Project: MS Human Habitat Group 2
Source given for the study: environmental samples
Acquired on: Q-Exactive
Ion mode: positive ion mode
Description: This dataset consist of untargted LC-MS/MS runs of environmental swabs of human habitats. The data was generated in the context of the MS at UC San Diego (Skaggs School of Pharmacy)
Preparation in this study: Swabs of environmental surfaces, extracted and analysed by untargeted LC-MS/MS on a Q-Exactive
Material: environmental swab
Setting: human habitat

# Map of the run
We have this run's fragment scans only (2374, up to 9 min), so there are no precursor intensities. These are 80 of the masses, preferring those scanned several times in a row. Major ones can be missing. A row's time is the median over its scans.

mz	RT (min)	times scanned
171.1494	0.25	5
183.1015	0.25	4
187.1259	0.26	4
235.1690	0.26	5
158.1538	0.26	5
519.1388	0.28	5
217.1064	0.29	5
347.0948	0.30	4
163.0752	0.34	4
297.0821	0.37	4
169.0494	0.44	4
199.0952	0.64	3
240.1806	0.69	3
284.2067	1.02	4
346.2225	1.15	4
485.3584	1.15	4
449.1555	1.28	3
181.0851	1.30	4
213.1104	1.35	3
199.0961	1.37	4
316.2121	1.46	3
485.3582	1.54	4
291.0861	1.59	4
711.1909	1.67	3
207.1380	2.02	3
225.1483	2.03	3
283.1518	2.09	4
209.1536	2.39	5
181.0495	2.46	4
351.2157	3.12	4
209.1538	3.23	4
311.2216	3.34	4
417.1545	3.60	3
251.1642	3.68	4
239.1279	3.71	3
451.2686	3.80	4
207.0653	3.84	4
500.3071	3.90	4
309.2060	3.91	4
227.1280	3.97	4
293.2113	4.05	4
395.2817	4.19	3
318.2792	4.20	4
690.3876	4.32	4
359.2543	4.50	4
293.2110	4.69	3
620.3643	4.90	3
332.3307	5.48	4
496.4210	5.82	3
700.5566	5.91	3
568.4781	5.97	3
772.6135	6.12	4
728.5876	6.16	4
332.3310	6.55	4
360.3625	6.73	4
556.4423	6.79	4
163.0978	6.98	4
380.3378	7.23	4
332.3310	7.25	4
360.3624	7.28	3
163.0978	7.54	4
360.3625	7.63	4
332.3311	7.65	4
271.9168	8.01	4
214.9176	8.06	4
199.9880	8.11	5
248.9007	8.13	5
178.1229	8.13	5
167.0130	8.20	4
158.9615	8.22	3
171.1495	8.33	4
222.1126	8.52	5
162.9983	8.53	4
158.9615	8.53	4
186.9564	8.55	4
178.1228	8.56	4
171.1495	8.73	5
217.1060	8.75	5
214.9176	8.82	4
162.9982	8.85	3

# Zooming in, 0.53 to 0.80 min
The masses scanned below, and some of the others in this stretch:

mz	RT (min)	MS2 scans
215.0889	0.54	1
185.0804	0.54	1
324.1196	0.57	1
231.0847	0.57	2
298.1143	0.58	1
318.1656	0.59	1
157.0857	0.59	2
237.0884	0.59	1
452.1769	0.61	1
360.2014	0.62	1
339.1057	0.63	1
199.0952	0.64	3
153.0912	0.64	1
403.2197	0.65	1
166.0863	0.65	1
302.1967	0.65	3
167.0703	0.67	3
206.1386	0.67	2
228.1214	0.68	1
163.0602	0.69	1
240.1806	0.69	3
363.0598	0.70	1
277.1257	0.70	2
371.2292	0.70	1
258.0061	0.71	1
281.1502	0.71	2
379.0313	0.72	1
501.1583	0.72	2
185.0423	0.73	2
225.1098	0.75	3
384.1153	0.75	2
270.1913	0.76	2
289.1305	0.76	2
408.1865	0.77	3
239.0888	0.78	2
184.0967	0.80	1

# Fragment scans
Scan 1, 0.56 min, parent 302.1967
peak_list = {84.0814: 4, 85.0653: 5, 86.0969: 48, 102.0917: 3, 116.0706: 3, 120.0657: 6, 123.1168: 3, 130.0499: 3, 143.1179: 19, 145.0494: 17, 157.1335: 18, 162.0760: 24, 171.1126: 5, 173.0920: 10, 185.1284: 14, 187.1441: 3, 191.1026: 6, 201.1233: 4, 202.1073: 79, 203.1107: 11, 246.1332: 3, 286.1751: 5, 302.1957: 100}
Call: Tentative composition C15H28NO5+. A better scan would help confirm this. Estimated probability 0.76.
Annotated peaks: m/z 84.0814 C5H10N+ | m/z 85.0653 C5H9O+ | m/z 86.0969 C5H12N+ | m/z 120.0657 C4H10NO3+ | m/z 123.1168 C9H15+ | m/z 145.0494 C6H9O4+ | m/z 162.0760 C6H12NO4+ | m/z 202.1073 C9H16NO4+ | m/z 302.1957 precursor
Candidates for C15H27NO5 [M+H]+, with the chance of each: 50% CC1(C)CC(OC(=O)CCC(=O)O)CC(C)(C)N1CCO | 50% not listed

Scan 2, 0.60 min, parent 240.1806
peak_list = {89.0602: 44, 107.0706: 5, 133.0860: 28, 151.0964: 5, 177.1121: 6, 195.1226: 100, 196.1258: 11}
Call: [M+NH4]+ of C10H22O5, probably 3,6,9,12-Tetraoxatetradecan-1-ol, CCOCCOCCOCCOCCO. Estimated probability 0.73. Class: Organooxygen compounds.
Annotated peaks: m/z 89.0602 C4H9O2+ | m/z 107.0706 C4H11O3+ (piece *OCCOCCO) | m/z 151.0964 C6H15O4+ (piece *OCCOCCOCCO) | m/z 177.1121 C8H17O4+ | m/z 195.1226 C8H19O5+ (C2H7N lost)
Candidates for C10H22O5 [M+NH4]+, with the chance of each: 73% 3,6,9,12-Tetraoxatetradecan-1-ol, CCOCCOCCOCCOCCO | 27% not listed

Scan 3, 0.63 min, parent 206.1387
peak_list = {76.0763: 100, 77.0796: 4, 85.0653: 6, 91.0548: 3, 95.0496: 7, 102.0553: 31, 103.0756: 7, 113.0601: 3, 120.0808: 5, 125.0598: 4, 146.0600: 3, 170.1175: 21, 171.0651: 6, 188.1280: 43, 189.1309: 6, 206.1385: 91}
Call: Level 3: C9H19NO4 | [M+H]+ | Dexpanthenol or isomer | CC(C)(CO)C(O)C(=O)NCCCO.
Annotated peaks: m/z 76.0763 C3H10NO+ | m/z 85.0653 C5H9O+ | m/z 95.0496 C6H7O+ | m/z 102.0553 C4H8NO2+ | m/z 103.0756 C5H11O2+ | m/z 113.0601 C6H9O2+ | m/z 170.1175 C9H16NO2+ (2 H2O lost) | m/z 188.1280 C9H18NO3+ (H2O lost) | m/z 206.1385 precursor

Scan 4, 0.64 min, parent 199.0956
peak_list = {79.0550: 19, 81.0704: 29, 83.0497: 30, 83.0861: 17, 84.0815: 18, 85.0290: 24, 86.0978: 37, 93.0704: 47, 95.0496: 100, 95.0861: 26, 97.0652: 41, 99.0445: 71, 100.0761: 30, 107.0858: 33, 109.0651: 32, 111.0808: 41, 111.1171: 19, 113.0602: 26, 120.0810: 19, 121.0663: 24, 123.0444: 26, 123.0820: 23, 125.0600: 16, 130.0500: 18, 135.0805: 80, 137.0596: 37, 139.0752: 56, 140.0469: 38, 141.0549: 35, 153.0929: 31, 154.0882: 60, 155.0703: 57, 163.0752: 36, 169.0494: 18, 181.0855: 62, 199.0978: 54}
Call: Neutral losses: H2O to 181.0855, 2 H2O to 163.0752, C2H4O2 to 139.0752, CH2O2 + H2O to 135.0805. Fragments with one fitting formula: 155.0703 C8H11O3+, 141.0549 C7H9O3+, 135.0805 C9H11O+, 130.0500 C5H8NO3+, 125.0600 C7H9O2+, 123.0444 C7H7O2+, 120.0810 C8H10N+, 113.0602 C6H9O2+, 111.1171 C8H15+, 111.0808 C7H11O+, 109.0651 C7H9O+, 107.0858 C8H11+, 99.0445 C5H7O2+, 97.0652 C6H9O+, 95.0861 C7H11+, 95.0496 C6H7O+, 93.0704 C7H9+, 85.0290 C4H5O2+, 83.0861 C6H11+, 83.0497 C5H7O+, 81.0704 C6H9+, 79.0550 C6H7+.

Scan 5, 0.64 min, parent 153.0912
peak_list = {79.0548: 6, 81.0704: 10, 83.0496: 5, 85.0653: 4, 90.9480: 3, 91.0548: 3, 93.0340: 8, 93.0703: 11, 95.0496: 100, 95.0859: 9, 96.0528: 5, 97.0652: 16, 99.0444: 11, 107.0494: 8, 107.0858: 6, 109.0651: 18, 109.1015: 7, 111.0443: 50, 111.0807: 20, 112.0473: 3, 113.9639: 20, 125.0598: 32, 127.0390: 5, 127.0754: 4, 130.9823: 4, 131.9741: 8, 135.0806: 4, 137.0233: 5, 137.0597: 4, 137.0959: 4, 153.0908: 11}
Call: Ion formula C9H13O2+; adduct and structure open. Estimated probability 1.00.
Annotated peaks: m/z 79.0548 C6H7+ (C3H6O2 lost) | m/z 81.0704 C6H9+ (C3H4O2 lost) | m/z 83.0496 C5H7O+ (C4H6O lost) | m/z 93.0340 C6H5O+ (C3H8O lost) | m/z 93.0703 C7H9+ (C2H4O2 lost) | m/z 95.0496 C6H7O+ (C3H6O lost) | m/z 95.0859 C7H11+ (C2H2O2 lost) | m/z 97.0652 C6H9O+ (C3H4O lost) | m/z 99.0444 C5H7O2+ (C4H6 lost) | m/z 107.0494 C7H7O+ (C2H6O lost) | m/z 107.0858 C8H11+ (CH2O2 lost) | m/z 109.0651 C7H9O+ (C2H4O lost) | m/z 109.1015 C8H13+ (CO2 lost) | m/z 111.0443 C6H7O2+ (C3H6 lost) | m/z 111.0807 C7H11O+ (C2H2O lost) | m/z 125.0598 C7H9O2+ (C2H4 lost) | m/z 127.0754 C7H11O2+ (C2H2 lost) | m/z 135.0806 C9H11O+ (H2O lost) | m/z 153.0908 precursor

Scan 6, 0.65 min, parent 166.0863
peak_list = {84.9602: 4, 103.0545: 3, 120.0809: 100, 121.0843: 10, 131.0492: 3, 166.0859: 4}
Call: Ion formula C9H12NO2+; adduct and structure open. Estimated probability 1.00. Class: Carboxylic acids and derivatives.
Annotated peaks: m/z 120.0809 C8H10N+ (CH2O2 lost) | m/z 166.0859 precursor

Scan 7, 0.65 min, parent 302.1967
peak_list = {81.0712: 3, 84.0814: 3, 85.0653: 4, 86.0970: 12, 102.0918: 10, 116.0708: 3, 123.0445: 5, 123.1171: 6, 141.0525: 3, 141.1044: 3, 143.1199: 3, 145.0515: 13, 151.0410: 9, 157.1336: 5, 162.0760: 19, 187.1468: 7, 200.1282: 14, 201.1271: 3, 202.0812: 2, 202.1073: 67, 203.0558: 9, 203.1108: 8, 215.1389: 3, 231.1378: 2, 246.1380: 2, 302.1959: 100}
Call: Tentatively CC1(C)CC(OC(=O)CCC(=O)O)CC(C)(C)N1CCO (C15H27NO5, [M+H]+). A better scan would help confirm this. Estimated probability 0.57.
Annotated peaks: m/z 84.0814 C5H10N+ | m/z 85.0653 C5H9O+ | m/z 86.0970 C5H12N+ | m/z 102.0918 C5H12NO+ | m/z 116.0708 C5H10NO2+ | m/z 123.0445 C7H7O2+ | m/z 123.1171 C9H15+ | m/z 145.0515 C9H7NO+• | m/z 162.0760 C6H12NO4+ | m/z 200.1282 C10H18NO3+ | m/z 201.1271 C14H17O+ | m/z 202.1073 C9H16NO4+ | m/z 302.1959 precursor
Candidates for C15H27NO5 [M+H]+, with the chance of each: 57% CC1(C)CC(OC(=O)CCC(=O)O)CC(C)(C)N1CCO | 43% not listed

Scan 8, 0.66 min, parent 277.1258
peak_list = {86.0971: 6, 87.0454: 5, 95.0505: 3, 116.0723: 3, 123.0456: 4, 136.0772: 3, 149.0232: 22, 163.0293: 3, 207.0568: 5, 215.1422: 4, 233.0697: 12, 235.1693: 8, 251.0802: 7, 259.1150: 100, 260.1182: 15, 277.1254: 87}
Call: Tentative formulas, best first: C16H21O2S+ 0.12. Neutral losses: H2O to 259.1150. Fragments with one fitting formula: 86.0971 C5H12N+.

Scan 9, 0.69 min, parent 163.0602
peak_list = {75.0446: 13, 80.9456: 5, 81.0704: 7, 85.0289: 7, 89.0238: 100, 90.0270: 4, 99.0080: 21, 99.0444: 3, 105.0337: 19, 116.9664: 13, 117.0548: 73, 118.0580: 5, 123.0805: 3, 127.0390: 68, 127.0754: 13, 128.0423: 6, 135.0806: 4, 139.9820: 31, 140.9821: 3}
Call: Ion formula C6H11O5+; adduct and structure open. Estimated probability 1.00.
Annotated peaks: m/z 75.0446 C3H7O2+ (C3H4O3 lost) | m/z 85.0289 C4H5O2+ (C2H6O3 lost) | m/z 89.0238 C3H5O3+ (C3H6O2 lost) | m/z 99.0080 C4H3O3+ | m/z 117.0548 C5H9O3+ (CH2O2 lost) | m/z 127.0390 C6H7O3+ (2 H2O lost)

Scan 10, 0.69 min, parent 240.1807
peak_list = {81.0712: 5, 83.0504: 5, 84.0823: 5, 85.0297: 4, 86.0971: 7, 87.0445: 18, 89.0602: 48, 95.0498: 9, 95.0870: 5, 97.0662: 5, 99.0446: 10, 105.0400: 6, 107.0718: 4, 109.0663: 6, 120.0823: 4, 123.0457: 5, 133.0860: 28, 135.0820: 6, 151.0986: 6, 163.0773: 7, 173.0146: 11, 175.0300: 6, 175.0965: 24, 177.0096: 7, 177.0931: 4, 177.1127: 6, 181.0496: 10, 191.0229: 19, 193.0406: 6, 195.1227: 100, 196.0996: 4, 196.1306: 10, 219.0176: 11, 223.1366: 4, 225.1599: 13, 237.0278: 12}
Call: [M+NH4]+ of C10H22O5, probably 3,6,9,12-Tetraoxatetradecan-1-ol, CCOCCOCCOCCOCCO. Estimated probability 0.72. Class: Organooxygen compounds. A better scan would help confirm this.
Annotated peaks: m/z 87.0445 C4H7O2+ | m/z 89.0602 C4H9O2+ | m/z 95.0498 C6H7O+ | m/z 99.0446 C5H7O2+ | m/z 177.1127 C8H17O4+ | m/z 195.1227 C8H19O5+ (C2H7N lost)
Candidates for C10H22O5 [M+NH4]+, with the chance of each: 72% 3,6,9,12-Tetraoxatetradecan-1-ol, CCOCCOCCOCCOCCO | 28% not listed

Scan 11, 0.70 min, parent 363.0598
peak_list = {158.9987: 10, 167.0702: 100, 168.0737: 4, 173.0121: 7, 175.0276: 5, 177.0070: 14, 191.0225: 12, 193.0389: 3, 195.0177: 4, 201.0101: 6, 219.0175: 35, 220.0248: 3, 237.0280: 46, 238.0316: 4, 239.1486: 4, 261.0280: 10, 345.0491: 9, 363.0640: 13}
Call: Probably not a sample metabolite as such: calcium adduct ion, CaC9H22NO9Cl+. Estimated probability 0.51.

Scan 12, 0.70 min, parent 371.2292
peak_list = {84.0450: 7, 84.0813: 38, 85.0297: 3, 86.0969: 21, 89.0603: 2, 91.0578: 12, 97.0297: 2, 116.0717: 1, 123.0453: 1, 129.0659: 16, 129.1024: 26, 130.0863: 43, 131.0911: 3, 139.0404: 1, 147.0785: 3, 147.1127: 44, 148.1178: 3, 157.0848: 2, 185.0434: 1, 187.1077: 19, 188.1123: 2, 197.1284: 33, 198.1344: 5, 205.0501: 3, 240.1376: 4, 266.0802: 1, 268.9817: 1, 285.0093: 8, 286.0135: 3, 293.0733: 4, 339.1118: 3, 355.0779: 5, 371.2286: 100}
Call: Ion formula C17H31N4O5+; adduct and structure open. Estimated probability 1.00. Class: Polypeptides.
Annotated peaks: m/z 84.0450 C4H6NO+ | m/z 84.0813 C5H10N+ | m/z 86.0969 C5H12N+ | m/z 129.0659 C5H9N2O2+ | m/z 129.1024 C6H13N2O+ | m/z 130.0863 C6H12NO2+ | m/z 147.1127 C6H15N2O2+ | m/z 187.1077 C8H15N2O3+ | m/z 197.1284 C10H17N2O2+ | m/z 371.2286 precursor
Candidates, with the chance of each: 21% Pyroglutamylisoleucyllysine, CCC(C)C(NC(=O)C1CCC(=O)N1)C(=O)NC(CCCCN)C(=O)O as [M+H]+ | 7% PyroGlu-Leu-Lys, CC(C)CC(NC(=O)C1CCC(=O)N1)C(=O)NC(CCCCN)C(=O)O as [M+H]+ | 4% glutamylisoleucyllysine, CCC(C)C(NC(=O)C(N)CCC(=O)O)C(=O)NC(CCCCN)C(=O)O as [M+H-H2O]+ | 4% glutamylleucyllysine, CC(C)CC(NC(=O)C(N)CCC(=O)O)C(=O)NC(CCCCN)C(=O)O as [M+H-H2O]+ | 64% not listed

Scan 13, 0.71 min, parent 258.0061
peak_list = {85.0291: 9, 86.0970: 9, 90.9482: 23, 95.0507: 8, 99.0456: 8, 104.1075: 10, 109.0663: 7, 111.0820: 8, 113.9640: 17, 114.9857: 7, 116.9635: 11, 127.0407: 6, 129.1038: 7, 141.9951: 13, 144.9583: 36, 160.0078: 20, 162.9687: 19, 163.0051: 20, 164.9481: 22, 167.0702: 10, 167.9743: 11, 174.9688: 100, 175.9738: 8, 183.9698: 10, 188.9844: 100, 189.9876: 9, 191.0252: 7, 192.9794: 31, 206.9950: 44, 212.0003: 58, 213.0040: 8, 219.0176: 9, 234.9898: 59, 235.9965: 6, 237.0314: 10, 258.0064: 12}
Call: Neutral losses: CH2O2 to 212.0003. Fragments with one fitting formula: 85.0291 C4H5O2+.

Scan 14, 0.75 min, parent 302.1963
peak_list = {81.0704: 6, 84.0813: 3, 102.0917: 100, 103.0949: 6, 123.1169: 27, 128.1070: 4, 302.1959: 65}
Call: Tentatively CC1(C)CC(OC(=O)CCC(=O)O)CC(C)(C)N1CCO (C15H27NO5, [M+H]+). Estimated probability 0.66.
Annotated peaks: m/z 81.0704 C6H9+ | m/z 102.0917 C5H12NO+ | m/z 123.1169 C9H15+ | m/z 302.1959 precursor
Candidates for C15H27NO5 [M+H]+, with the chance of each: 66% CC1(C)CC(OC(=O)CCC(=O)O)CC(C)(C)N1CCO | 5% CC1(C)CC(O)CC(C)(C)N1CCOC(=O)CCC(=O)O | 4% CCON1C(C)(C)CC(OC(=O)CCC(=O)O)CC1(C)C | 3% CC(O)N1C(C)(C)CC(OC(=O)CCC(=O)O)CC1(C)C | 22% not listed

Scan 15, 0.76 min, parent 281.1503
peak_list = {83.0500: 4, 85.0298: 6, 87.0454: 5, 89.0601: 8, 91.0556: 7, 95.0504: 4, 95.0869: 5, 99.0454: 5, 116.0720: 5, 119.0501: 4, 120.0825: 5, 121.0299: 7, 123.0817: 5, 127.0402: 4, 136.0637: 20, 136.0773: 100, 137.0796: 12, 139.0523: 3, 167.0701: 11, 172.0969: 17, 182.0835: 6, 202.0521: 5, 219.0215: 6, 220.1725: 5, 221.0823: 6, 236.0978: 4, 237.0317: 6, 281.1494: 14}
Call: C14H21N2O4+; most likely C14H20N2O4 as [M+H]+. No structure assigned. Much of the strong signal is not assigned to this ion.

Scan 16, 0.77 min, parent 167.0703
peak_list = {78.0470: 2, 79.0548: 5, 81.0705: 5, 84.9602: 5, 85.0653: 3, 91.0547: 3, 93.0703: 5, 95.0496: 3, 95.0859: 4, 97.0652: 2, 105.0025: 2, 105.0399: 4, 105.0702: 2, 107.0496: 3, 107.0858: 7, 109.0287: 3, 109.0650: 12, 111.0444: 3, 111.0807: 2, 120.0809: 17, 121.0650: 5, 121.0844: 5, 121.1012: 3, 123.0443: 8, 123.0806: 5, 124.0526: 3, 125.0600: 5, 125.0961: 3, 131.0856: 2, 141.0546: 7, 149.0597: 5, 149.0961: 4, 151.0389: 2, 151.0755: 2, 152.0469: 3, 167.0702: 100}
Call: Neutral losses: C2H2O to 125.0600, CO2 to 123.0806, CH2O2 to 121.0650, C3H2O3 to 81.0705. Fragments with one fitting formula: 125.0600 C7H9O2+, 123.0806 C8H11O+, 123.0443 C7H7O2+, 121.0650 C8H9O+, 111.0807 C7H11O+, 111.0444 C6H7O2+, 109.0650 C7H9O+, 109.0287 C6H5O2+, 107.0858 C8H11+, 107.0496 C7H7O+, 105.0702 C8H9+, 97.0652 C6H9O+, 95.0859 C7H11+, 95.0496 C6H7O+, 93.0703 C7H9+, 91.0547 C7H7+, 85.0653 C5H9O+, 81.0705 C6H9+, 79.0548 C6H7+.

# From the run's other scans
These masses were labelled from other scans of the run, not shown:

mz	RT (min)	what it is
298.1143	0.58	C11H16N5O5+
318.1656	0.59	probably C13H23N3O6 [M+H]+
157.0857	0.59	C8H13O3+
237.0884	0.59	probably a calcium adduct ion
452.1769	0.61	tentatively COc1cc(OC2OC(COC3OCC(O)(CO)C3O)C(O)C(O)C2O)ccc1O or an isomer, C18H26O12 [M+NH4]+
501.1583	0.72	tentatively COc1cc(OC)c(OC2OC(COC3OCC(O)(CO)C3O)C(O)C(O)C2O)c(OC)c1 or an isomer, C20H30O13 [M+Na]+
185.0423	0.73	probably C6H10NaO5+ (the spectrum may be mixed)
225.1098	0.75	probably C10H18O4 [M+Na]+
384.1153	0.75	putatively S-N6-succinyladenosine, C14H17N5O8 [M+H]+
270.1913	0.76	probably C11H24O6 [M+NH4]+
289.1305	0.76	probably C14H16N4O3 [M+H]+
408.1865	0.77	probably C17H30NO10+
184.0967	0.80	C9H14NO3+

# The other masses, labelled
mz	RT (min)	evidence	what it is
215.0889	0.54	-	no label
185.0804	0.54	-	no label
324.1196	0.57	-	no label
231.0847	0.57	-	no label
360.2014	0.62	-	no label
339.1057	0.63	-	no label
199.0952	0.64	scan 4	no label
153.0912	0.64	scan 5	C9H13O2+
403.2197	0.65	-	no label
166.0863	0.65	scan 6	C9H12NO2+
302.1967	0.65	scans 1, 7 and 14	tentatively CC1(C)CC(OC(=O)CCC(=O)O)CC(C)(C)N1CCO, C15H27NO5 [M+H]+, usually a lab contaminant
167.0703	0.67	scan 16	no label
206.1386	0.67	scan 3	tentatively Dexpanthenol or an isomer, C9H19NO4 [M+H]+
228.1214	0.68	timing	probably [M+Na]+ of the molecule that gives 206.1386 (tentatively Dexpanthenol or an isomer)
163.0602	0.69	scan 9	C6H11O5+
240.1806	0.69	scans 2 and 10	likely 3,6,9,12-Tetraoxatetradecan-1-ol, C10H22O5 [M+NH4]+, usually a lab contaminant
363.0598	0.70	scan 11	probably a calcium adduct ion
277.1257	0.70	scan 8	no label
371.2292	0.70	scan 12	C17H31N4O5+
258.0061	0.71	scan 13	no label
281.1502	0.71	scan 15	probably C14H20N2O4 [M+H]+ (the spectrum may be mixed)
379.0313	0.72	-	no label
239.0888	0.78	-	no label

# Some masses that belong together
- At 0.67 min, 2 masses probably come from one molecule, tentatively Dexpanthenol or an isomer (C9H19NO4): 206.1386 [M+H]+ and 228.1214 [M+Na]+.